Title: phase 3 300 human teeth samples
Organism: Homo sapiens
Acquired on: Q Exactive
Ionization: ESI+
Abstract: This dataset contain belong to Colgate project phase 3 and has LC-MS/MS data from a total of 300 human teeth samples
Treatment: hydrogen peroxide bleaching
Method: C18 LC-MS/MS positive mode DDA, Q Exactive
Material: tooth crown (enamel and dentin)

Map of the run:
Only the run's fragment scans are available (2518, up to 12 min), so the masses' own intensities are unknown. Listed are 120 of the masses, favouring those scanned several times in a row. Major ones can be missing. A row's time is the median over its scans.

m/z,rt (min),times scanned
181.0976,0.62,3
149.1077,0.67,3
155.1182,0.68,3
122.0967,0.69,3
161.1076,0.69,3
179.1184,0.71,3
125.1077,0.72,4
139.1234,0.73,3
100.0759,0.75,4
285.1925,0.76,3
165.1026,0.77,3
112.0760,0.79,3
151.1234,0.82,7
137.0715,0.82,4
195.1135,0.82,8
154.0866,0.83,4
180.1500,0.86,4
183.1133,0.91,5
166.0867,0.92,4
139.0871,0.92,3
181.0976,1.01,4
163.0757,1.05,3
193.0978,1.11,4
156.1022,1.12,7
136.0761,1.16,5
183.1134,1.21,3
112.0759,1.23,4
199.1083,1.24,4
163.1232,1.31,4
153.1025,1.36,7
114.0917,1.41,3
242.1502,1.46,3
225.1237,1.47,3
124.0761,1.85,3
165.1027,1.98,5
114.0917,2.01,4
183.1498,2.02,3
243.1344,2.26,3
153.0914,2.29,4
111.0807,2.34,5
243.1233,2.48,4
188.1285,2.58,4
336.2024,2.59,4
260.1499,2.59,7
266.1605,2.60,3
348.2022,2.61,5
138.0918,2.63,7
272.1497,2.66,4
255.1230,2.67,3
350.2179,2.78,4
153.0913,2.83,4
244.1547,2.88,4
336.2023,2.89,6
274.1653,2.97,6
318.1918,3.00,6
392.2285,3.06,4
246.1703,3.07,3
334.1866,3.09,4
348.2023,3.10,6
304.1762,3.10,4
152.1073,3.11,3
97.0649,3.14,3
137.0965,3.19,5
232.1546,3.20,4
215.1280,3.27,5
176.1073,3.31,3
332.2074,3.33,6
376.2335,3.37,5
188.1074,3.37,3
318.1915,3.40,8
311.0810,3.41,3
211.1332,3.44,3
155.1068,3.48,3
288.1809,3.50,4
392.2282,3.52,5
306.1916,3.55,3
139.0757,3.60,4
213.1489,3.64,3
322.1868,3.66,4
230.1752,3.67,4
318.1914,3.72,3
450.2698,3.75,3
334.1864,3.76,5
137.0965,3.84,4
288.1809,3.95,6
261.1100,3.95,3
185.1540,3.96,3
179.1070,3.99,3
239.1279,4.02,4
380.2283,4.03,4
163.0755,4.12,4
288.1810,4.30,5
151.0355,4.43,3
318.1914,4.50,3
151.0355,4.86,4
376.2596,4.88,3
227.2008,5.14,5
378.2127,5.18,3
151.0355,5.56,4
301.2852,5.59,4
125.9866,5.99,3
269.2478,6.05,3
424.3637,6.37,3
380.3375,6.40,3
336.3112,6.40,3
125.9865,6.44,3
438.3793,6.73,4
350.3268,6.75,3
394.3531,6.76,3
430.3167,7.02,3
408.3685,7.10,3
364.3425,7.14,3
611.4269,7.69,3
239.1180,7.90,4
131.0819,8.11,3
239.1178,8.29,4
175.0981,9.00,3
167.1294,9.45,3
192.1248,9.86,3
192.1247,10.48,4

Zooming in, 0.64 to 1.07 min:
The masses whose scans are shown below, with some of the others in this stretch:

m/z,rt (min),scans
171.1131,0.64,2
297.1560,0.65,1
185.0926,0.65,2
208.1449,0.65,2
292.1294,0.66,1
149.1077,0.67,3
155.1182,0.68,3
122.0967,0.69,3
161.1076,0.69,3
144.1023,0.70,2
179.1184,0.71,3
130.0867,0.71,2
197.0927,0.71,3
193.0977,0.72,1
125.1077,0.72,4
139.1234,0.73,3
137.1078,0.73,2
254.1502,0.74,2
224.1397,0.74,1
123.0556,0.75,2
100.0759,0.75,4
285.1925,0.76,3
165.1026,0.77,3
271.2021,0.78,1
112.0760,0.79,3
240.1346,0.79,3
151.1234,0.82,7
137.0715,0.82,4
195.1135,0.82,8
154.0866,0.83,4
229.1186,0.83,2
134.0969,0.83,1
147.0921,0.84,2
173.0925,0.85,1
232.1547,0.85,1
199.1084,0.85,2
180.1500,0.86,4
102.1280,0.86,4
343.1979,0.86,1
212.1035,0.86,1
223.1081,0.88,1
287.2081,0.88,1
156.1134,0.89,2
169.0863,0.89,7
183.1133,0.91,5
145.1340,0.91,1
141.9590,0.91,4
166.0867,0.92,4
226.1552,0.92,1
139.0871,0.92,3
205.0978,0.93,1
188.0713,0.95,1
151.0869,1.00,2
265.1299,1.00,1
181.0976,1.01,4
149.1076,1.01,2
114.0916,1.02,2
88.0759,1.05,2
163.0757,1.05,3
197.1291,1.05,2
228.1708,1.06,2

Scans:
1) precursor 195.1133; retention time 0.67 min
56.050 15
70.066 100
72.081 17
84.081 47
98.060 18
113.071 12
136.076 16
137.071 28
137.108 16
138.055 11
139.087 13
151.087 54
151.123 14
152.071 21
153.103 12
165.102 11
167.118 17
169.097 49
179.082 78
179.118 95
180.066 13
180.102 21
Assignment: Ion formula probably C10H15N2O2+. A better scan would help confirm this. Estimated probability 0.74.
Peak assignments:
- 179.082 C9H11N2O2+ (CH4 lost)
- 169.097 C8H13N2O2+ (C2H2 lost)
- 167.118 C9H15N2O+ (CO lost)
- 165.102 C9H13N2O+ (CH2O lost)
- 153.103 C8H13N2O+ (C2H2O lost)
- 152.071 C8H10NO2+ (C2H5N lost)
- 151.123 C9H15N2+ (CO2 lost)
- 151.087 C8H11N2O+ (C2H4O lost)
- 139.087 C7H11N2O+ (C3H4O lost)
- 138.055 C7H8NO2+ (C3H7N lost)
- 137.108 C8H13N2+ (C2H2O2 lost)
- 137.071 C7H9N2O+ (C3H6O lost)
- 136.076 C8H10NO+ (C2H5NO lost)
- 113.071 C5H9N2O+ (C5H6O lost)
- 98.060 C5H8NO+ (C5H7NO lost)
- 84.081 C5H10N+
- 72.081 C4H10N+
- 70.066 C4H8N+
- 56.050 C3H6N+

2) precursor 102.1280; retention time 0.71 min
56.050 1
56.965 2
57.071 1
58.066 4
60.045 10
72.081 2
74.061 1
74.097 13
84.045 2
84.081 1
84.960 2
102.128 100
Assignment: Ion formula probably C6H16N+. Estimated probability 0.66.
Peak assignments:
- 102.128 C6H16N+ precursor
- 74.097 C4H12N+ (C2H4 lost)
- 72.081 C4H10N+ (C2H6 lost)
- 58.066 C3H8N+ (C3H8 lost)
- 57.071 C4H9+ (C2H7N lost)
Structure candidates for C6H15N [M+H]+, most likely first:
- 39% Triethylamine, CCN(CC)CC
- 61% other

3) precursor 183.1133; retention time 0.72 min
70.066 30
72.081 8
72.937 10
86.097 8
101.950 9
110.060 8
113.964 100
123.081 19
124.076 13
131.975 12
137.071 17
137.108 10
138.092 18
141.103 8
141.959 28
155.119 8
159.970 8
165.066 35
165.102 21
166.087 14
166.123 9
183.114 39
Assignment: Ion formula probably C9H15N2O2+. A better scan would help confirm this.

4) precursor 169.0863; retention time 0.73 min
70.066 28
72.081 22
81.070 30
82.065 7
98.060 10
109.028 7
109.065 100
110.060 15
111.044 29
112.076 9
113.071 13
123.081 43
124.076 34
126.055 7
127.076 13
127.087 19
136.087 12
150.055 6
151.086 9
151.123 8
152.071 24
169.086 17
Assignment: Losses from the precursor: C2H2O to 127.076, CH2O2 to 123.081, C2H4O2 to 109.065. Fragments with one fitting formula: 136.087 C7H10N3+, 127.087 C6H11N2O+, 127.076 C7H11O2+, 126.055 C6H8NO2+, 124.076 C7H10NO+, 123.081 C8H11O+, 113.071 C5H9N2O+, 112.076 C6H10NO+, 111.044 C6H7O2+, 110.060 C6H8NO+, 109.065 C7H9O+, 109.028 C6H5O2+, 98.060 C5H8NO+, 81.070 C6H9+.

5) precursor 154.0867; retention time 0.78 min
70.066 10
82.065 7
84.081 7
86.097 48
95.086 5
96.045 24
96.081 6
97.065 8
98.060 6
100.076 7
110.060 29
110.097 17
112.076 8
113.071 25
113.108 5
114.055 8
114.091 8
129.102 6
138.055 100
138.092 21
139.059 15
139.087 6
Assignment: Ion formula probably C8H12NO2+. Estimated probability 0.89.
Peak assignments:
- 138.055 C7H8NO2+ (CH4 lost)
- 114.055 C5H8NO2+ (C3H4 lost)
- 112.076 C6H10NO+ (C2H2O lost)
- 110.097 C7H12N+ (CO2 lost)
- 110.060 C6H8NO+ (C2H4O lost)
- 100.076 C5H10NO+ (C3H2O lost)
- 98.060 C5H8NO+ (C3H4O lost)
- 97.065 C6H9O+ (C2H3NO lost)
- 96.081 C6H10N+ (C2H2O2 lost)
- 96.045 C5H6NO+ (C3H6O lost)
- 95.086 C7H11+ (CHNO2 lost)
- 84.081 C5H10N+ (C3H2O2 lost)
- 82.065 C5H8N+ (C3H4O2 lost)
- 70.066 C4H8N+ (C4H4O2 lost)

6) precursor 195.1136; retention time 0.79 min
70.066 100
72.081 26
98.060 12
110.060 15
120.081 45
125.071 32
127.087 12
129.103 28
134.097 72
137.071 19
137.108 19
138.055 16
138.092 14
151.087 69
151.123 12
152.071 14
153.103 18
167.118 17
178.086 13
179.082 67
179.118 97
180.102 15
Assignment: [M+H]+ of C10H14N2O2; a weak lead is O=C1C2CCCN2C(=O)C2CCCN12 or something close to it. Estimated probability 0.51.
Peak assignments:
- 179.082 C9H11N2O2+ (CH4 lost)
- 178.086 C10H12NO2+ (NH3 lost)
- 167.118 C9H15N2O+ (CO lost)
- 153.103 C8H13N2O+ (C2H2O lost)
- 152.071 C8H10NO2+ (C2H5N lost)
- 151.123 C9H15N2+ (CO2 lost)
- 151.087 C8H11N2O+ (C2H4O lost)
- 138.092 C8H12NO+ (C2H3NO lost)
- 138.055 C7H8NO2+ (C3H7N lost)
- 137.108 C8H13N2+ (C2H2O2 lost)
- 137.071 C7H9N2O+ (C3H6O lost)
- 134.097 C9H12N+ (CH3NO2 lost)
- 129.103 C6H13N2O+ (C4H2O lost)
- 127.087 C6H11N2O+ (C4H4O lost)
- 125.071 C6H9N2O+ (C4H6O lost)
- 120.081 C8H10N+ (C2H5NO2 lost)
- 110.060 C6H8NO+ (C4H7NO lost)
- 98.060 C5H8NO+ (C5H7NO lost)
- 72.081 C4H10N+
- 70.066 C4H8N+
Structure candidates for C10H14N2O2 [M+H]+, most likely first:
- 33% O=C1C2CCCN2C(=O)C2CCCN12
- 67% other

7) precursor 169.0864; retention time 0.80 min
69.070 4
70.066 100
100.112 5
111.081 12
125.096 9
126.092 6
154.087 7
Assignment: Fragments with one fitting formula: 125.096 C8H13O+, 111.081 C7H11O+.

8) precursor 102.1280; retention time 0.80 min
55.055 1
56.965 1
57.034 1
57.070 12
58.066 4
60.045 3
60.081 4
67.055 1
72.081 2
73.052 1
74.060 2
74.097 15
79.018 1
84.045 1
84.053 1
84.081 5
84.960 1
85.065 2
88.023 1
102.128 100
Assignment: [M+H]+ of C6H15N; best candidate, uncertain: Triethylamine, CCN(CC)CC. Estimated probability 0.68.
Peak assignments:
- 102.128 C6H16N+ precursor
- 74.097 C4H12N+ (C2H4 lost)
- 72.081 C4H10N+ (C2H6 lost)
- 60.081 C3H10N+ (C3H6 lost)
- 58.066 C3H8N+ (C3H8 lost)
- 57.070 C4H9+ (C2H7N lost)
- 55.055 C4H7+
Structure candidates for C6H15N [M+H]+, most likely first:
- 68% Triethylamine, CCN(CC)CC
- 3% N,N-dimethylbutylamine, CCCCN(C)C
- 29% other

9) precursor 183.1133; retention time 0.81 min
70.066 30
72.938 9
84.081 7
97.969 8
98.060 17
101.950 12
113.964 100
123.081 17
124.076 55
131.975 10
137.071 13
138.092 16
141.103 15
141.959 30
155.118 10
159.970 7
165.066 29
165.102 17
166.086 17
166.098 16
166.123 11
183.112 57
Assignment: Ion formula probably C9H15N2O2+. A better scan would help confirm this.

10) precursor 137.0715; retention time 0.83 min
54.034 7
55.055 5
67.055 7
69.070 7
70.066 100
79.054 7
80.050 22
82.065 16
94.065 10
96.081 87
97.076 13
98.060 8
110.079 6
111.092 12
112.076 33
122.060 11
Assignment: Ion formula probably C7H9N2O+. Estimated probability 0.54.
Peak assignments:
- 98.060 C5H8NO+ (C2HN lost)
- 94.065 C6H8N+ (HNCO lost)
- 82.065 C5H8N+ (C2HNO lost)
- 80.050 C5H6N+ (C2H3NO lost)
- 79.054 C6H7+ (CH2N2O lost)
- 70.066 C4H8N+ (C3HNO lost)
- 69.070 C5H9+ (C2N2O lost)
- 67.055 C5H7+ (C2H2N2O lost)
- 55.055 C4H7+ (C3H2N2O lost)
- 54.034 C3H4N+ (C4H5NO lost)
Structure candidates for C7H10N2O2 [M+H-H2O]+, most likely first:
- 27% Cyclo-prolylglycine, O=C1NCC(=O)N2CCCC12
- 73% other

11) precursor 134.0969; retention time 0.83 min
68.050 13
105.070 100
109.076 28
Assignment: Composition C9H12N+; not identified further. May be an in-source fragment. Estimated probability 0.96.
Peak assignments:
- 105.070 C8H9+ (CH3N lost)
- 68.050 C4H6N+ (C5H6 lost)

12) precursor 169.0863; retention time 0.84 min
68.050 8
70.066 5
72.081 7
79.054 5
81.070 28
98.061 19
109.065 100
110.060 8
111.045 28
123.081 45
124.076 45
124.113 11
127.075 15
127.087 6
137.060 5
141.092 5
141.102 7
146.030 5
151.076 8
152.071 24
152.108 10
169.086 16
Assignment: C9H13O3+; most likely C9H12O3 as [M+H]+. No structure assigned. Estimated probability 0.76.
Peak assignments:
- 169.086 C9H13O3+ precursor
- 151.076 C9H11O2+ (H2O lost)
- 141.092 C8H13O2+ (CO lost)
- 137.060 C8H9O2+ (CH4O lost)
- 127.075 C7H11O2+ (C2H2O lost)
- 123.081 C8H11O+ (CH2O2 lost)
- 111.045 C6H7O2+ (C3H6O lost)
- 109.065 C7H9O+ (C2H4O2 lost)
- 81.070 C6H9+ (C3H4O3 lost)
- 79.054 C6H7+ (C3H6O3 lost)

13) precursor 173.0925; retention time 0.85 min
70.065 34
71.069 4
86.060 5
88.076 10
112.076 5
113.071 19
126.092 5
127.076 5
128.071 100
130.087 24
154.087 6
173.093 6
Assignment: C7H13N2O3+; most likely C7H12N2O3 as [M+H]+. No structure assigned. Estimated probability 0.97. Likely class: Carboxylic acids and derivatives.
Peak assignments:
- 173.093 C7H13N2O3+ precursor
- 130.087 C6H12NO2+ (HNCO lost)
- 128.071 C6H10NO2+ (CH3NO lost)
- 113.071 C5H9N2O+ (C2H4O2 lost)
- 112.076 C6H10NO+ (CH3NO2 lost)
- 88.076 C4H10NO+ (C3H3NO2 lost)
- 86.060 C4H8NO+ (C3H5NO2 lost)
- 70.065 C4H8N+
Structure candidates for C7H12N2O3 [M+H]+, most likely first:
- 37% methyl (2S)-1-carbamoylpyrrolidine-2-carboxylate, COC(=O)C1CCCN1C(N)=O
- 63% other

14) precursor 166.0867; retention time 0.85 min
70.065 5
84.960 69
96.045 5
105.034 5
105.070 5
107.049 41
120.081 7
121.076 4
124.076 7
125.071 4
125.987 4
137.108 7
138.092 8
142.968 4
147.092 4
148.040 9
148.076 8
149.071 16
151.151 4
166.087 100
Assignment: Composition C9H12NO2+; not identified further. May be an in-source fragment.

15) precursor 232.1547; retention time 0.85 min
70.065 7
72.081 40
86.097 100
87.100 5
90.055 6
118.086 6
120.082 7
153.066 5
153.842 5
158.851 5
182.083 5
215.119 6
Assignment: Losses from the precursor: C6H10O4 to 86.097. Candidate ion formulas, none certain: C11H22NO4+, score 0.82. Under C11H22NO4+: assigned ions: 120.082 C8H10N+, 118.086 C5H12NO2+, 90.055 C3H8NO2+, 86.097 C5H12N+, 72.081 C4H10N+, 70.065 C4H8N+.

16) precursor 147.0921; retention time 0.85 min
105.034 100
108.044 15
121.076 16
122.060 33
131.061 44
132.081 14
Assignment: Ion formula probably C9H11N2+. Much of the strong signal is not assigned to this ion.

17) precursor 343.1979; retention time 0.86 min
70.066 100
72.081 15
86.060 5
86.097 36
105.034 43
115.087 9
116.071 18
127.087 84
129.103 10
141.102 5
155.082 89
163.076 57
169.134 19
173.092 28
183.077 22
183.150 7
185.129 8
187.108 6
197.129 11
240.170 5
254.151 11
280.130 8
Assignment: C15H27N4O5+; most likely C15H26N4O5 as [M+H]+. No structure assigned. Estimated probability 0.99.
Peak assignments:
- 280.130 C13H18N3O4+
- 254.151 C12H20N3O3+ (C3H7NO2 lost)
- 240.170 C12H22N3O2+
- 197.129 C10H17N2O2+
- 187.108 C8H15N2O3+
- 185.129 C9H17N2O2+
- 183.150 C10H19N2O+
- 183.077 C8H11N2O3+
- 173.092 C7H13N2O3+
- 169.134 C9H17N2O+
- 163.076 C10H11O2+
- 155.082 C7H11N2O2+
- 141.102 C7H13N2O+
- 129.103 C6H13N2O+
- 127.087 C6H11N2O+
- 116.071 C5H10NO2+
- 115.087 C5H11N2O+
- 105.034 C7H5O+
- 86.097 C5H12N+
- 86.060 C4H8NO+
- 72.081 C4H10N+
- 70.066 C4H8N+

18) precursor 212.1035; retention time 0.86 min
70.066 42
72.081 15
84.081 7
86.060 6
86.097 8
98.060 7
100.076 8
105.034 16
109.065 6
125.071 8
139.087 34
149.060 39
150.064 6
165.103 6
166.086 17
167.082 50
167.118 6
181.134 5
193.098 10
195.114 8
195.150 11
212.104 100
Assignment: C9H14N3O3+; most likely C9H13N3O3 as [M+H]+. No structure assigned. Estimated probability 0.85.
Peak assignments:
- 212.104 C9H14N3O3+ precursor
- 167.082 C8H11N2O2+ (CH3NO lost)
- 139.087 C7H11N2O+ (C2H3NO2 lost)
- 125.071 C6H9N2O+ (C3H5NO2 lost)
- 109.065 C7H9O+
- 105.034 C7H5O+
- 100.076 C5H10NO+
- 98.060 C5H8NO+
- 86.097 C5H12N+
- 86.060 C4H8NO+
- 84.081 C5H10N+
- 72.081 C4H10N+
- 70.066 C4H8N+

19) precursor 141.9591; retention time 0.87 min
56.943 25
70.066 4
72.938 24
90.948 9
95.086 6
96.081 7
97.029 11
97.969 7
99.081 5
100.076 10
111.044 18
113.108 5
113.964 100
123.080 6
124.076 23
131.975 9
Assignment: Probably not a sample metabolite as such: iron adduct ion, FeC3H4NO2+. Estimated probability 0.97.

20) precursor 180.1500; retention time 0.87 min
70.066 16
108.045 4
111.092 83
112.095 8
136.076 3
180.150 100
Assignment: Composition C10H18N3+; not identified further. A better scan would help confirm this. Estimated probability 0.97.
Peak assignments:
- 180.150 C10H18N3+ precursor
- 111.092 C6H11N2+ (C4H7N lost)
- 70.066 C4H8N+

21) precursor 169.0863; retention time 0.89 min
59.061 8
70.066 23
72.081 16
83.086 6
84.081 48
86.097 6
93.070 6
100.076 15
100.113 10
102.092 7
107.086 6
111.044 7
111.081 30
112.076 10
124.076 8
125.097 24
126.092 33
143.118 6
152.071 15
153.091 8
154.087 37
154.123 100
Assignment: Losses from the precursor: CO2 to 125.097. Fragments with one fitting formula: 125.097 C8H13O+, 124.076 C7H10NO+, 112.076 C6H10NO+, 111.081 C7H11O+, 111.044 C6H7O2+, 107.086 C8H11+, 100.076 C5H10NO+, 93.070 C7H9+, 83.086 C6H11+, 59.061 C2H7N2+.

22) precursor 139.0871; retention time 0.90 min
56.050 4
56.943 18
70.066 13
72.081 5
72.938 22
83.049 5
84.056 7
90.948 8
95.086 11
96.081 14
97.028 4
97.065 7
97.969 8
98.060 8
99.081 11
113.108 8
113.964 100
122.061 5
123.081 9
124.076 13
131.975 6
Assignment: Ion formula probably C7H11N2O+. Much of the strong signal is not assigned to this ion.

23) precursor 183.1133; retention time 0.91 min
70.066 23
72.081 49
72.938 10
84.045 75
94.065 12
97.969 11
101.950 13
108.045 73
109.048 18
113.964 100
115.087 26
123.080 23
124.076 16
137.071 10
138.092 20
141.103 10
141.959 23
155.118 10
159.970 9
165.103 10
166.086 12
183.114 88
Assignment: Composition C9H15N2O2+; not identified further. A better scan would help confirm this. Estimated probability 0.96.
Peak assignments:
- 183.114 C9H15N2O2+ precursor
- 166.086 C9H12NO2+ (NH3 lost)
- 165.103 C9H13N2O+ (H2O lost)
- 155.118 C8H15N2O+ (CO lost)
- 141.103 C7H13N2O+ (C2H2O lost)
- 138.092 C8H12NO+ (CH3NO lost)
- 137.071 C7H9N2O+ (C2H6O lost)
- 124.076 C7H10NO+ (C2H5NO lost)
- 123.080 C8H11O+ (CH4N2O lost)
- 115.087 C5H11N2O+ (C4H4O lost)
- 108.045 C6H6NO+ (C3H9NO lost)
- 94.065 C6H8N+ (C3H7NO2 lost)
- 84.045 C4H6NO+ (C5H9NO lost)
- 72.081 C4H10N+
- 70.066 C4H8N+

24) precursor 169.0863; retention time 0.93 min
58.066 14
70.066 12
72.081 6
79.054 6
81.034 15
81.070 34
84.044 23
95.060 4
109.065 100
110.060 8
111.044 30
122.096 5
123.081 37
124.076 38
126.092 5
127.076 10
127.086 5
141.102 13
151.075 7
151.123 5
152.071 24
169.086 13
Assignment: Losses from the precursor: C2H2O to 127.076, CH2O2 to 123.081, C2H4O2 to 109.065. Fragments with one fitting formula: 127.076 C7H11O2+, 124.076 C7H10NO+, 123.081 C8H11O+, 111.044 C6H7O2+, 110.060 C6H8NO+, 109.065 C7H9O+, 81.070 C6H9+, 81.034 C5H5O+, 79.054 C6H7+, 58.066 C3H8N+.

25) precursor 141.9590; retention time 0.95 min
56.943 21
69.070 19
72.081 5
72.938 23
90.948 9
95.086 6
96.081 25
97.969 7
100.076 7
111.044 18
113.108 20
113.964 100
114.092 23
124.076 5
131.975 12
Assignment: Probably not a sample metabolite as such: iron adduct ion, FeC3H4NO2+. Estimated probability 0.97.

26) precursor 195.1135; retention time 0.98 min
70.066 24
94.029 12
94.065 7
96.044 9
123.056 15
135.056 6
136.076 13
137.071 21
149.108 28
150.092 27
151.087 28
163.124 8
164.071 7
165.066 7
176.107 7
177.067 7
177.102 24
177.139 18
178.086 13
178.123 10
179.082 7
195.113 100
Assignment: Composition C10H15N2O2+; not identified further. Estimated probability 0.91.
Peak assignments:
- 195.113 C10H15N2O2+ precursor
- 179.082 C9H11N2O2+ (CH4 lost)
- 178.086 C10H12NO2+ (NH3 lost)
- 177.102 C10H13N2O+ (H2O lost)
- 165.066 C8H9N2O2+ (C2H6 lost)
- 164.071 C9H10NO2+ (CH5N lost)
- 151.087 C8H11N2O+ (C2H4O lost)
- 150.092 C9H12NO+ (CH3NO lost)
- 149.108 C9H13N2+ (CH2O2 lost)
- 137.071 C7H9N2O+ (C3H6O lost)
- 136.076 C8H10NO+ (C2H5NO lost)
- 135.056 C7H7N2O+ (C3H8O lost)
- 123.056 C6H7N2O+ (C4H8O lost)
- 96.044 C5H6NO+ (C5H9NO lost)
- 94.065 C6H8N+
- 94.029 C5H4NO+
- 70.066 C4H8N+

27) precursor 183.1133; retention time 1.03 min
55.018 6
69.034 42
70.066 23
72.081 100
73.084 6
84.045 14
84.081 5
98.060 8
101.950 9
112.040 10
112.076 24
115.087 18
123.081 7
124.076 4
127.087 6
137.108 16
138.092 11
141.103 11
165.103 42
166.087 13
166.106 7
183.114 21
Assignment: Composition C9H15N2O2+; not identified further. Estimated probability 0.99.
Peak assignments:
- 183.114 C9H15N2O2+ precursor
- 166.087 C9H12NO2+ (NH3 lost)
- 165.103 C9H13N2O+ (H2O lost)
- 141.103 C7H13N2O+ (C2H2O lost)
- 138.092 C8H12NO+ (CH3NO lost)
- 137.108 C8H13N2+ (CH2O2 lost)
- 127.087 C6H11N2O+ (C3H4O lost)
- 124.076 C7H10NO+ (C2H5NO lost)
- 123.081 C8H11O+ (CH4N2O lost)
- 115.087 C5H11N2O+ (C4H4O lost)
- 112.076 C6H10NO+ (C3H5NO lost)
- 112.040 C5H6NO2+ (C4H9N lost)
- 98.060 C5H8NO+ (C4H7NO lost)
- 84.081 C5H10N+ (C4H5NO2 lost)
- 84.045 C4H6NO+ (C5H9NO lost)
- 72.081 C4H10N+
- 70.066 C4H8N+
- 69.034 C4H5O+
- 55.018 C3H3O+

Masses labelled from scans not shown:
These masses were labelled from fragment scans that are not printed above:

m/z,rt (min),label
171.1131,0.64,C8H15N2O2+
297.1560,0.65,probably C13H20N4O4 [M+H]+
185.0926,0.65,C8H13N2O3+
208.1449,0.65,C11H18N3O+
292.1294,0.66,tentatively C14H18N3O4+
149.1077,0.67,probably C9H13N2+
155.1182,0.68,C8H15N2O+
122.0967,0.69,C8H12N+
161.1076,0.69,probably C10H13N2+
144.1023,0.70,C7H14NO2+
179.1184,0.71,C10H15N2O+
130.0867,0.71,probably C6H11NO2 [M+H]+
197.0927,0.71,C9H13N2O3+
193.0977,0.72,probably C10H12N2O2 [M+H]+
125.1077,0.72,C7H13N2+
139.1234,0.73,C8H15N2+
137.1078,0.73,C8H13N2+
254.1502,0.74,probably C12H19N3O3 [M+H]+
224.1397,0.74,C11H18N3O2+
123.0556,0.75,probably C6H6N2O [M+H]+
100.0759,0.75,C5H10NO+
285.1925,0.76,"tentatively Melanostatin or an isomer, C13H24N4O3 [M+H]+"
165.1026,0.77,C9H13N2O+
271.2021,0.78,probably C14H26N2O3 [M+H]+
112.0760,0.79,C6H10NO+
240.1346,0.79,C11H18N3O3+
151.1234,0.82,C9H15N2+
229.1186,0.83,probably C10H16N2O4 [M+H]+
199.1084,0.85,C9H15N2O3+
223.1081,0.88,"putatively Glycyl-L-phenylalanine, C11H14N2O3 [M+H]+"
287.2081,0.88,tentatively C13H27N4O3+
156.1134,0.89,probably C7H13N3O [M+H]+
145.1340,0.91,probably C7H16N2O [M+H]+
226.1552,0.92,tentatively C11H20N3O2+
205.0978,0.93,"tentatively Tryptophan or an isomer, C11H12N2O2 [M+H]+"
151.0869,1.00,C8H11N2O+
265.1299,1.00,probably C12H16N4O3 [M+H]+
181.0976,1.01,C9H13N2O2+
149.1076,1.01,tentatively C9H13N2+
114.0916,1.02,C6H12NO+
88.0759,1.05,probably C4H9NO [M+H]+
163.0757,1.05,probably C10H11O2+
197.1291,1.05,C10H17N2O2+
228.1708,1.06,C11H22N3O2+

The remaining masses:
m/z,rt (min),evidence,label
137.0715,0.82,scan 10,tentatively C7H9N2O+
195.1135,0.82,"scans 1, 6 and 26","tentatively O=C1C2CCCN2C(=O)C2CCCN12 or an isomer, C10H14N2O2 [M+H]+"
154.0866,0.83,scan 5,tentatively C8H12NO2+
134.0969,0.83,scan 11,C9H12N+
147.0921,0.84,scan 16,tentatively C9H11N2+ (the spectrum may be mixed)
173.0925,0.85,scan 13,probably C7H12N2O3 [M+H]+
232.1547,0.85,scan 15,unknown
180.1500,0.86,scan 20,probably C10H18N3+
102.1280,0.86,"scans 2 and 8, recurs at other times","tentatively Triethylamine, C6H15N [M+H]+, usually a lab contaminant (perhaps background, or a peak's tail)"
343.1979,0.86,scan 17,probably C15H26N4O5 [M+H]+
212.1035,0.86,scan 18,probably C9H13N3O3 [M+H]+
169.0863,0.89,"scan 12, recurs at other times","probably C9H12O3 [M+H]+ (perhaps background, or a peak's tail)"
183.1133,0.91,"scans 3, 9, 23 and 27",tentatively C9H15N2O2+
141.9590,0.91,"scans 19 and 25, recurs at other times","probably an iron adduct ion (perhaps background, or a peak's tail)"
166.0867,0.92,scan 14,probably C9H12NO2+
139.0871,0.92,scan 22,tentatively C7H11N2O+ (the spectrum may be mixed)
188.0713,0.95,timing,probably [M+H-NH3]+ of the molecule that gives 205.0978 (tentatively Tryptophan or an isomer)

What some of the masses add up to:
- At 0.93 min, 2 masses probably come from one molecule, tentatively Tryptophan or an isomer (C11H12N2O2): 205.0978 [M+H]+ and 188.0713 [M+H-NH3]+.